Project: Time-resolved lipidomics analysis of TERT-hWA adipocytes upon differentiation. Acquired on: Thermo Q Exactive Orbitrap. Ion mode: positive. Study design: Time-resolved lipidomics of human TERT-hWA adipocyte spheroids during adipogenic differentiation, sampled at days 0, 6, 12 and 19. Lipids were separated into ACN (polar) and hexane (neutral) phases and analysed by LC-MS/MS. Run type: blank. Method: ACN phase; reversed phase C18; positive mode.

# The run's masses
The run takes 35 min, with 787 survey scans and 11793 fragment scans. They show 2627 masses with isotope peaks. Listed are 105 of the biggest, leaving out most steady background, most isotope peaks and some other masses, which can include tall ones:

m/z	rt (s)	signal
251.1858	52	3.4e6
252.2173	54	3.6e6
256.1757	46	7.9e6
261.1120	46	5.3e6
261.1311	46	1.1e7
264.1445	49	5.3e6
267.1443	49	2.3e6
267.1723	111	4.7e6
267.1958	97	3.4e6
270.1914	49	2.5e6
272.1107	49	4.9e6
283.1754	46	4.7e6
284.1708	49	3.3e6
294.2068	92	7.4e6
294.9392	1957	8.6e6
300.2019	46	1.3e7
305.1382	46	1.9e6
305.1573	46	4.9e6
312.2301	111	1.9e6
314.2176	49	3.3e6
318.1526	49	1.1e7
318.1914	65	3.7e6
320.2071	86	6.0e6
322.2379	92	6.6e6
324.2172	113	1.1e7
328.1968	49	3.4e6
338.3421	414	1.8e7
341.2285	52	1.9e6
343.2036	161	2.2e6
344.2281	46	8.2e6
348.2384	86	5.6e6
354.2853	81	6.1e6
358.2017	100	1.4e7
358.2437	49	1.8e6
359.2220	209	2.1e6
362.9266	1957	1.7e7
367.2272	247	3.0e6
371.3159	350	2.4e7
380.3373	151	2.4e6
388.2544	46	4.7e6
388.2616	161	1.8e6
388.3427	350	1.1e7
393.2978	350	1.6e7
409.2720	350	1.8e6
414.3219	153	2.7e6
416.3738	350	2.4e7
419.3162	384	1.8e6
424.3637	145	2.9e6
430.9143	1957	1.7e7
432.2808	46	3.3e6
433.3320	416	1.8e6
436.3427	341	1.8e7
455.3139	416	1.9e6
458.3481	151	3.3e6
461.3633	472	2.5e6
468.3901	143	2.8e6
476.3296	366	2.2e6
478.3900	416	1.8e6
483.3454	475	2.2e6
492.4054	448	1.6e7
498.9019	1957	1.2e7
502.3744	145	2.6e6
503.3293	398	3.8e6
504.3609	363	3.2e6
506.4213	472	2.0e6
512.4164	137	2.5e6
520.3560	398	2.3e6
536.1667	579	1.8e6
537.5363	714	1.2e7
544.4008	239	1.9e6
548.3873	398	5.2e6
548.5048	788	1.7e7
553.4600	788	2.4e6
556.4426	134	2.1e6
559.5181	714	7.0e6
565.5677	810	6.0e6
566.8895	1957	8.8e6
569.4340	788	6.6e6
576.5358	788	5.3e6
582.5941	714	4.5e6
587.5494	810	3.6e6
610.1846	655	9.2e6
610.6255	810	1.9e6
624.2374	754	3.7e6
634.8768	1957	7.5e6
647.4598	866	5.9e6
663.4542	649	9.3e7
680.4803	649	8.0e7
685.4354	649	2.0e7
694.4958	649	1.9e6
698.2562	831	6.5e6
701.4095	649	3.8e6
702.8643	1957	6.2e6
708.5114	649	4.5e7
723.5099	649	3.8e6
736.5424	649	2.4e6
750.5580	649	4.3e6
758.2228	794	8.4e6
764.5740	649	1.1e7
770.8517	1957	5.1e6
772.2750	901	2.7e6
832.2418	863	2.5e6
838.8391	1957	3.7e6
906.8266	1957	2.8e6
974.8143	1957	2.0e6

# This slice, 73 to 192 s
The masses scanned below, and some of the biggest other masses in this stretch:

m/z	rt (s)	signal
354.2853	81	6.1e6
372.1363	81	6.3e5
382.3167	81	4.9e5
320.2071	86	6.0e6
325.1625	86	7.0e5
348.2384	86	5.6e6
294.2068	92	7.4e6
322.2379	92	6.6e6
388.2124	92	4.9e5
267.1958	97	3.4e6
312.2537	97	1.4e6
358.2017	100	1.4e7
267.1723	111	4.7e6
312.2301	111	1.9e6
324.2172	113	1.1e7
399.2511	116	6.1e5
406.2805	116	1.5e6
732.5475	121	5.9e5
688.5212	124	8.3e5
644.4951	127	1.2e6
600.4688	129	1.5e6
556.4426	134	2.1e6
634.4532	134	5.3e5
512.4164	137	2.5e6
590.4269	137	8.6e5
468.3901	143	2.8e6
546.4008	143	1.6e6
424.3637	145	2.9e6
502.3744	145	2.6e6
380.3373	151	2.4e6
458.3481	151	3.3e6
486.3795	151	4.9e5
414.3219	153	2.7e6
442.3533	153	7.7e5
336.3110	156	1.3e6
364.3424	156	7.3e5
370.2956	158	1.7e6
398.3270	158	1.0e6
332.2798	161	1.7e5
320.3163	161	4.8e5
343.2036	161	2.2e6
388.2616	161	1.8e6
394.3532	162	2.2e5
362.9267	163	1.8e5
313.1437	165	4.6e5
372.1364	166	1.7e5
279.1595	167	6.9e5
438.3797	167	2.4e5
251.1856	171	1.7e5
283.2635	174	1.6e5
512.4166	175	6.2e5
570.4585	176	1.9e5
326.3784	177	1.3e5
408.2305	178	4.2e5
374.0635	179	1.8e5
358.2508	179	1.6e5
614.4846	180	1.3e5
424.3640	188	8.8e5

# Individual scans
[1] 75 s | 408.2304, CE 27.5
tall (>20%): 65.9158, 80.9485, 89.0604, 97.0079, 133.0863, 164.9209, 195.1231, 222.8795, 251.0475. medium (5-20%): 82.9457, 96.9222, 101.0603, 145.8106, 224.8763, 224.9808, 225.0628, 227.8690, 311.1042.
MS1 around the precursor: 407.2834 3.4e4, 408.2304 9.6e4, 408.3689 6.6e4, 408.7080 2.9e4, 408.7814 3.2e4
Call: Fragments with one fitting formula: 133.0863 C6H13O3+, 101.0603 C5H9O2+, 89.0604 C4H9O2+. The spectrum may be mixed.

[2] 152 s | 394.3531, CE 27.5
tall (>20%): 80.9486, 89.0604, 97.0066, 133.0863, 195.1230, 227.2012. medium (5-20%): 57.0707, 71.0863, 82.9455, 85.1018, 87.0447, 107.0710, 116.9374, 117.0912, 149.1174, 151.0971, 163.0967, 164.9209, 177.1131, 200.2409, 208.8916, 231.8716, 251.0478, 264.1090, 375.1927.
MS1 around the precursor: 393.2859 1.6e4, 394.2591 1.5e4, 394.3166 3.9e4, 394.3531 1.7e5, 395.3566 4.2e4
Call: Assigned ions: 195.1230 C8H19O5+, 151.0971 C6H15O4+. Likely formula C21H44O5 ([M+NH4]+, ion C21H48NO5+). Likely class: Organooxygen compounds.

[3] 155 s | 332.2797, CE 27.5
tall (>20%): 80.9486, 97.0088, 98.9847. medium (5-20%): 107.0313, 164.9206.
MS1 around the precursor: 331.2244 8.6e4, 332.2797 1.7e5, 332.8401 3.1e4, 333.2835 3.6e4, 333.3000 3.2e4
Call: Tentative composition C18H38NO4+. A better scan would help confirm this. Some main peaks are unassigned, so the spectrum may be mixed.

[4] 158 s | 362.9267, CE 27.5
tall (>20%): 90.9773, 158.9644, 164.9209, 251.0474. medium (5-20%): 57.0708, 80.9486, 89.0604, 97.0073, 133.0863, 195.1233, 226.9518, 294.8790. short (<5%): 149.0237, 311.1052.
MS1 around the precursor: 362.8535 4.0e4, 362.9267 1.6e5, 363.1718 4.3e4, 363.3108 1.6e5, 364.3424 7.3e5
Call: Likely salt cluster ion. The spectrum may be mixed.

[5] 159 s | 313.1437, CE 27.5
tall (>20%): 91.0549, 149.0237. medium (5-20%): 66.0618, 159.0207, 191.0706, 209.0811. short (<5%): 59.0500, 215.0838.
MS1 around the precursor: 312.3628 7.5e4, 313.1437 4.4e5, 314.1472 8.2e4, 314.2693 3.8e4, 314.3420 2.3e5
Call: [M+H]+ of C19H20O4; probably Benzyl butyl phthalate, CCCCOC(=O)c1ccccc1C(=O)OCc1ccccc1 or a near isomer. Likely class: Benzene and substituted derivatives.

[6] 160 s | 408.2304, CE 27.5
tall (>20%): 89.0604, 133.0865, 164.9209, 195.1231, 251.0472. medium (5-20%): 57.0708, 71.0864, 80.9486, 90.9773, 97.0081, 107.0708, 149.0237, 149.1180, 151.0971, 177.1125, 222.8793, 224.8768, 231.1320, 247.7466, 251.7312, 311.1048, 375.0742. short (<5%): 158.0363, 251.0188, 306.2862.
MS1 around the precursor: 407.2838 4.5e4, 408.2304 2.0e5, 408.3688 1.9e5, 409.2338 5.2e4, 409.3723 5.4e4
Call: Fragments with one fitting formula: 151.0971 C6H15O4+, 149.1180 C7H17O3+, 133.0865 C6H13O3+, 107.0708 C4H11O3+, 89.0604 C4H9O2+. The spectrum may be mixed.

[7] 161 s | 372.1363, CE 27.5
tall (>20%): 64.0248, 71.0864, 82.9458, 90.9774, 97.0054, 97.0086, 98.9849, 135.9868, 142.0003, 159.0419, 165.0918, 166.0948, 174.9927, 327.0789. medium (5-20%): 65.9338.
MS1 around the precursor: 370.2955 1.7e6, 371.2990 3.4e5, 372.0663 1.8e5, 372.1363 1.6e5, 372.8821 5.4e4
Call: Mass differences fit C2H7N to 327.0789. Fragments with one fitting formula: 165.0918 C10H13O2+. The spectrum may be mixed.

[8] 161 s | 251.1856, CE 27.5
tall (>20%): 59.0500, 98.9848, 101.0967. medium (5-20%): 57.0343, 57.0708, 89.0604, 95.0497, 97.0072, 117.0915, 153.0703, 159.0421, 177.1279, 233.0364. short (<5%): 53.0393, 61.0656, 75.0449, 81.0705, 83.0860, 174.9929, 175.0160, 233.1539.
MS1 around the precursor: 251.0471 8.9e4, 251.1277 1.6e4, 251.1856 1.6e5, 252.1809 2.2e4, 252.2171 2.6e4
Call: Likely formula C12H26O5 ([M+H]+, ion C12H27O5+). Likely class: Organooxygen compounds.
Ranked candidates for C12H26O5 [M+H]+:
0.31 Tetrapropylene glycol, CC(O)COC(C)COC(C)COC(C)CO
0.06 1-[2-[2-(2-hydroxypropoxy)propoxy]propoxy]propan-2-ol, CC(O)COCC(C)OCC(C)OCC(C)O
0.05 3-[3-[3-(3-hydroxypropoxy)propoxy]propoxy]propan-1-ol, OCCCOCCCOCCCOCCCO
0.03 CC(O)COC(C)COCC(C)OCC(C)O
0.55 something else

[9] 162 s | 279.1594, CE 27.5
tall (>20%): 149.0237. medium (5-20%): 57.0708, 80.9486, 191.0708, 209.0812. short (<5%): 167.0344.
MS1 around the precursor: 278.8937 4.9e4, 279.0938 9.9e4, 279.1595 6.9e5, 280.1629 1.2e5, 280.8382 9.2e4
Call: Peaks explained: 149.0237 C8H5O3+, 57.0708 C4H9+. Likely formula C16H22O4 ([M+H]+, ion C16H23O4+). Likely class: Benzene and substituted derivatives.
Ranked candidates for C16H22O4 [M+H]+:
0.06 2-O-pentan-2-yl 1-O-propyl benzene-1,2-dicarboxylate, CCCOC(=O)c1ccccc1C(=O)OC(C)CCC
0.04 Dibutyl phthalate, CCCCOC(=O)c1ccccc1C(=O)OCCCC
0.03 Diisobutyl phthalate, CC(C)COC(=O)c1ccccc1C(=O)OCC(C)C
0.87 something else

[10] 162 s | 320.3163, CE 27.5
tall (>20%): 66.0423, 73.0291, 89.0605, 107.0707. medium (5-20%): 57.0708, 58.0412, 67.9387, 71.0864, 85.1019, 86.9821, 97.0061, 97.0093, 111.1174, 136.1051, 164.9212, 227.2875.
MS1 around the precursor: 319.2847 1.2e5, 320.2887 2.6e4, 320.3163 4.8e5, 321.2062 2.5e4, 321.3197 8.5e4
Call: Peaks explained: 111.1174 C8H15+, 107.0707 C4H11O3+, 73.0291 C3H5O2+, 71.0864 C5H11+. Tentative composition C18H42NO3+. Some main peaks are unassigned, so the spectrum may be mixed.

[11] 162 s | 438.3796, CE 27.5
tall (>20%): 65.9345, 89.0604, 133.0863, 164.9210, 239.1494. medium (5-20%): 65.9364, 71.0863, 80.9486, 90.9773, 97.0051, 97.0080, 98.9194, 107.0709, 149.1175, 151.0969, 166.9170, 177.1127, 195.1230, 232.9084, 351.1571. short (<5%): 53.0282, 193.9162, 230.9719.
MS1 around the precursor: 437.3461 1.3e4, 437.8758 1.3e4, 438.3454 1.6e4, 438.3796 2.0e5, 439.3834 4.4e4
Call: Peaks explained: 239.1494 C10H23O6+, 195.1230 C8H19O5+, 151.0969 C6H15O4+, 149.1175 C7H17O3+, 107.0709 C4H11O3+, 71.0863 C5H11+. Likely formula C23H48O6 ([M+NH4]+, ion C23H52NO6+). Likely class: Organooxygen compounds.

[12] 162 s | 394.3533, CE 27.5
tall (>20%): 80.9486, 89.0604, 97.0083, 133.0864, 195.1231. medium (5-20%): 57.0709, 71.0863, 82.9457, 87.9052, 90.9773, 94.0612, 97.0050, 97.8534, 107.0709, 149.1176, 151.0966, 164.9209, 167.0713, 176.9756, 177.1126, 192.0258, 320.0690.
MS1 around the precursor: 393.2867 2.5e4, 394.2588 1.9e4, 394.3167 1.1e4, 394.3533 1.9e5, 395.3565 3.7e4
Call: Likely formula C21H44O5 ([M+NH4]+, ion C21H48NO5+). Likely class: Organooxygen compounds. A better scan would help confirm this.
Ranked candidates for C21H44O5 [M+NH4]+:
0.18 2-[2-[2-(2-tridecoxyethoxy)ethoxy]ethoxy]ethanol, CCCCCCCCCCCCCOCCOCCOCCOCCO
0.03 CCCCCCCCCCCC(C)OCCOCCOCCOCCO (in silico)
0.79 something else

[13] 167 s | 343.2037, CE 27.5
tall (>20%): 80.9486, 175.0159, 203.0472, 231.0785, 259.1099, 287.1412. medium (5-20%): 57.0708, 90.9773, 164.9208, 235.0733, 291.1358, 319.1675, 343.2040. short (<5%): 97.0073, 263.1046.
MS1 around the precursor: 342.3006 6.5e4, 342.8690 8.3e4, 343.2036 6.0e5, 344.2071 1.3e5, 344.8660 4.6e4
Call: Assigned ions: 287.1412 C14H24O4P+, 259.1099 C12H20O4P+. Likely formula C18H31O4P ([M+H]+, ion C18H32O4P+).
Ranked candidates for C18H31O4P [M+H]+:
0.33 (2,4-ditert-butylphenyl) diethyl phosphate, CCOP(=O)(OCC)Oc1ccc(C(C)(C)C)cc1C(C)(C)C
0.13 2,6-ditert-butyl-4-diethoxyphosphorylphenol, CCOP(=O)(OCC)c1cc(C(C)(C)C)c(O)c(C(C)(C)C)c1
0.54 something else

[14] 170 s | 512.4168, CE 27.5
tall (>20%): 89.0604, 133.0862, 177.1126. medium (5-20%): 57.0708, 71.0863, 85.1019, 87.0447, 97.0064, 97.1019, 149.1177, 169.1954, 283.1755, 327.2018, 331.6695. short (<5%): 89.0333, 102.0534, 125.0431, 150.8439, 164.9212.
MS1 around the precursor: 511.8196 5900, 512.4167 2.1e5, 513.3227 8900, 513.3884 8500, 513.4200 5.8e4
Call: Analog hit: Polidocanol | CCCCCCCCCCCCOCCOCCOCCOCCOCCOCCOCCOCCOCCO | [M+NH4]+ | delta -88.0524 | -C4H8O2. Likely C26H54O8, observed as [M+NH4]+. Treat the relationship as a lead only.

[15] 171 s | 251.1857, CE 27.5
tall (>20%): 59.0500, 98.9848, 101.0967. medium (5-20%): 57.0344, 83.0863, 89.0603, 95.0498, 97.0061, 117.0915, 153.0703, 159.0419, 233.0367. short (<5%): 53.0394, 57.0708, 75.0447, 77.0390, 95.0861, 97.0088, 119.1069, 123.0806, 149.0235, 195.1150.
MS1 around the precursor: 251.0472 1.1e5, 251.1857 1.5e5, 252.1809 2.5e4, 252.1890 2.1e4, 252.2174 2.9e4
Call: Assigned product ions: 117.0915 C6H13O2+, 101.0967 C6H13O+, 59.0500 C3H7O+. Likely formula C12H26O5 ([M+H]+, ion C12H27O5+). Likely class: Organooxygen compounds.
Ranked candidates for C12H26O5 [M+H]+:
0.31 Tetrapropylene glycol, CC(O)COC(C)COC(C)COC(C)CO
0.06 1-[2-[2-(2-hydroxypropoxy)propoxy]propoxy]propan-2-ol, CC(O)COCC(C)OCC(C)OCC(C)O
0.05 3-[3-[3-(3-hydroxypropoxy)propoxy]propoxy]propan-1-ol, OCCCOCCCOCCCOCCCO
0.03 CC(O)COC(C)COCC(C)OCC(C)O
0.55 something else

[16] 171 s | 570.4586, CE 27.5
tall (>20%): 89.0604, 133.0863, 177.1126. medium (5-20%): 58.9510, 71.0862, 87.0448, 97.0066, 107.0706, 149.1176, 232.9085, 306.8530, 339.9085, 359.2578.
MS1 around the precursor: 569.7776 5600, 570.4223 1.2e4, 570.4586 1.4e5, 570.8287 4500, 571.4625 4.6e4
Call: Likely formula C29H60O9 ([M+NH4]+, ion C29H64NO9+). Likely class: Organooxygen compounds.
Ranked candidates for C29H60O9 [M+NH4]+:
0.18 CCCCCCCCCCCCCOCCOCCOCCOCCOCCOCCOCCOCCO
0.10 CCCCCCCCCCCC(C)OCCOCCOCCOCCOCCOCCOCCOCCO
0.05 CCCCCCCCCCOCCOCCOCCOCCOCCOCCOCCOCCOC(C)C
0.03 CC(C)CCCCCCCCCCOCCOCCOCCOCCOCCOCCOCCOCCO
0.64 something else

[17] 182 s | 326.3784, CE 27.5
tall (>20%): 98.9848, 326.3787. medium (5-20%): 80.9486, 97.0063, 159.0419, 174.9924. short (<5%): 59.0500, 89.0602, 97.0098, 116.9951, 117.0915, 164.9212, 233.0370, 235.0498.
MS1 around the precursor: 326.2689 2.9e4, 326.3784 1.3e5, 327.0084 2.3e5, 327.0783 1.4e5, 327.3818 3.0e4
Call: Tentative composition C22H48N+. The call may need more than this one scan.

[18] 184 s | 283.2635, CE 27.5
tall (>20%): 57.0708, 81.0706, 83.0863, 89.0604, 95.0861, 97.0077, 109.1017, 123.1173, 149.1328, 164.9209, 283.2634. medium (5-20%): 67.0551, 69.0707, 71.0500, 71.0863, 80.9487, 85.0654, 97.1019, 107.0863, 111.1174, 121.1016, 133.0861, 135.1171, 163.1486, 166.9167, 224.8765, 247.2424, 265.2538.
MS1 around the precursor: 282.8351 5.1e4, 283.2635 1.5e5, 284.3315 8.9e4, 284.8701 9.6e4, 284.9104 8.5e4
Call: Mass differences fit 2 H2O to 247.2424. Likely formula C18H34O2 ([M+H]+, ion C18H35O2+).

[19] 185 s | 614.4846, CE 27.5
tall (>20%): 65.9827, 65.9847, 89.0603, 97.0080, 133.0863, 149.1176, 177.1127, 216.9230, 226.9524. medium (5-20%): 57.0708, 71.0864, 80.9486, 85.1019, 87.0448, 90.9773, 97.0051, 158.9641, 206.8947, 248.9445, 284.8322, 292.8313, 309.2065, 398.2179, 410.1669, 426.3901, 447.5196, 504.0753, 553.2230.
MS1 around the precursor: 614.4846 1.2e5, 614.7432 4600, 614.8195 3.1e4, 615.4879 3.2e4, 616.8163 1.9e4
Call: Likely formula C31H64O10 ([M+NH4]+, ion C31H68NO10+). Some main peaks are unassigned, so the spectrum may be mixed.

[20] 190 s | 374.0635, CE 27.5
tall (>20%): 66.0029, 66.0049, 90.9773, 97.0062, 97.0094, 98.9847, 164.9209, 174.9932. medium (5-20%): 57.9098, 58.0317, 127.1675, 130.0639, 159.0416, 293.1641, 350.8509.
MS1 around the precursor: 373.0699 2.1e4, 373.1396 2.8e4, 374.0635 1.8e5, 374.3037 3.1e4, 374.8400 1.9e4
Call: Likely inorganic or metal-containing ion. A better scan would help confirm this.

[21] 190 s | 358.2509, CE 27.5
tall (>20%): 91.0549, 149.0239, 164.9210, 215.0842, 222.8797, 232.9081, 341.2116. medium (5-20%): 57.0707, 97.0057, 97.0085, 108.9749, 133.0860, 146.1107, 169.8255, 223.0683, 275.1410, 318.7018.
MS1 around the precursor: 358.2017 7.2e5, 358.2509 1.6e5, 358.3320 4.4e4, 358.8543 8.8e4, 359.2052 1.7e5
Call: Fragments with one fitting formula: 133.0860 C6H13O3+, 91.0549 C7H7+. The spectrum may be mixed.

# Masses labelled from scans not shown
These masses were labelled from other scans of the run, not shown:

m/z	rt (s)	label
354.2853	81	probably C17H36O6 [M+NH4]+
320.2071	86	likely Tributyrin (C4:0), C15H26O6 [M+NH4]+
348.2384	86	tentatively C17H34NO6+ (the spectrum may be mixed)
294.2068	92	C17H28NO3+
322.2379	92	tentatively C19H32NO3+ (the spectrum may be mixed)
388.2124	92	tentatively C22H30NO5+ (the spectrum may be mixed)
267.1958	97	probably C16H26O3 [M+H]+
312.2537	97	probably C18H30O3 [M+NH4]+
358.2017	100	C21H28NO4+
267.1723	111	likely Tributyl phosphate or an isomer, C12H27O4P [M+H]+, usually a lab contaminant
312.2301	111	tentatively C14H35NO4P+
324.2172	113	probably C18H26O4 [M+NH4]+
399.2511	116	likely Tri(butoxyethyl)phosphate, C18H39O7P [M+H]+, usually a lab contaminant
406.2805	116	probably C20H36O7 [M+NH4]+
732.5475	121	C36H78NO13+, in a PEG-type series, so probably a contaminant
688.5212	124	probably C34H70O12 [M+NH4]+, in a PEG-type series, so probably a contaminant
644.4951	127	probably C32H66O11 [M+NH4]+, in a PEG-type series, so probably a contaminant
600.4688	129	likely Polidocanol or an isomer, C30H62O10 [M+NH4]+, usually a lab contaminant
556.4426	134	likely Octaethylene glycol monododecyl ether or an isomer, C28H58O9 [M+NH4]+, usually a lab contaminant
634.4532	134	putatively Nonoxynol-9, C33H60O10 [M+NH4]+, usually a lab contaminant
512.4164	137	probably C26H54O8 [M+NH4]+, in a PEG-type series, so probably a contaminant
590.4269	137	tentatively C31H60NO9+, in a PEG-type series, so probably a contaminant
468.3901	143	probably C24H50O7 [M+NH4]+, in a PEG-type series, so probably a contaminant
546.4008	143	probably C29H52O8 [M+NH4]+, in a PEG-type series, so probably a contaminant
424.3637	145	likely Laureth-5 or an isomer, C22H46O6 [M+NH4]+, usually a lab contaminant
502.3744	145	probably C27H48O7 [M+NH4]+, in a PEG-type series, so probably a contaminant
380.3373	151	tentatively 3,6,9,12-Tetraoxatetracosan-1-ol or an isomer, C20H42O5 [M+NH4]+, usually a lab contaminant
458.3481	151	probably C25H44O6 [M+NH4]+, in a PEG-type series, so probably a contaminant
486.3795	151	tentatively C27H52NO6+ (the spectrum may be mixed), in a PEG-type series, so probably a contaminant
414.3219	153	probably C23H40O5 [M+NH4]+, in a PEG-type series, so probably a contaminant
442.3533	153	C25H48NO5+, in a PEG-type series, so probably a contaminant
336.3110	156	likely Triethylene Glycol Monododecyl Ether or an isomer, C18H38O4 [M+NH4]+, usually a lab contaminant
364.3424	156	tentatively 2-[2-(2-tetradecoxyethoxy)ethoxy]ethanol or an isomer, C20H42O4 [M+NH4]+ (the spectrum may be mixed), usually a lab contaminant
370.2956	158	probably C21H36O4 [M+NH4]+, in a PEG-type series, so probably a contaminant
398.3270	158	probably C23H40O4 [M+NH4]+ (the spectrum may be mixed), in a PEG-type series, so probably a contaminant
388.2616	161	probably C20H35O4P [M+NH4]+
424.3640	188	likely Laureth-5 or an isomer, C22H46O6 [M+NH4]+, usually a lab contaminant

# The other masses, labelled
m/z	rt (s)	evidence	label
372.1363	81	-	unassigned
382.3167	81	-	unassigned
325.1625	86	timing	probably [M+Na]+ of the molecule that gives 320.2071 (likely Tributyrin (C4:0))
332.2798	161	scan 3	tentatively C18H38NO4+ (the spectrum may be mixed)
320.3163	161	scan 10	tentatively C18H42NO3+ (the spectrum may be mixed)
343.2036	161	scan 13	probably C18H31O4P [M+H]+
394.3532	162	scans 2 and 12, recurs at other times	probably C21H44O5 [M+NH4]+ (perhaps background, or a peak's tail)
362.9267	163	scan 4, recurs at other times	probably a salt cluster ion (perhaps background, or a peak's tail)
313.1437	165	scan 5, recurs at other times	likely Benzyl butyl phthalate or an isomer, C19H20O4 [M+H]+, usually a lab contaminant (perhaps background, or a peak's tail)
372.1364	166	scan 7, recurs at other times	unassigned (perhaps background, or a peak's tail)
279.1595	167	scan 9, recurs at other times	probably C16H22O4 [M+H]+ (perhaps background, or a peak's tail)
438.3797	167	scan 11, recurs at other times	probably C23H48O6 [M+NH4]+ (perhaps background, or a peak's tail)
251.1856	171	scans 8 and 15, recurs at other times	probably C12H26O5 [M+H]+ (perhaps background, or a peak's tail)
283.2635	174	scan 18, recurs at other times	probably C18H34O2 [M+H]+ (perhaps background, or a peak's tail)
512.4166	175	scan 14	probably C26H54O8 [M+NH4]+
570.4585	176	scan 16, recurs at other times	probably C29H60O9 [M+NH4]+ (perhaps background, or a peak's tail)
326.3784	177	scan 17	tentatively C22H48N+
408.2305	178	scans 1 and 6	unassigned
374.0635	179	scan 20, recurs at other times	probably an inorganic or metal-containing ion (perhaps background, or a peak's tail)
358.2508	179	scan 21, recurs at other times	unassigned (perhaps background, or a peak's tail)
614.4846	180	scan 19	probably C31H64O10 [M+NH4]+ (the spectrum may be mixed)

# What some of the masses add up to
- At 86 s, 2 masses probably come from one molecule, likely Tributyrin (C4:0) (C15H26O6): 320.2071 [M+NH4]+ and 325.1625 [M+Na]+.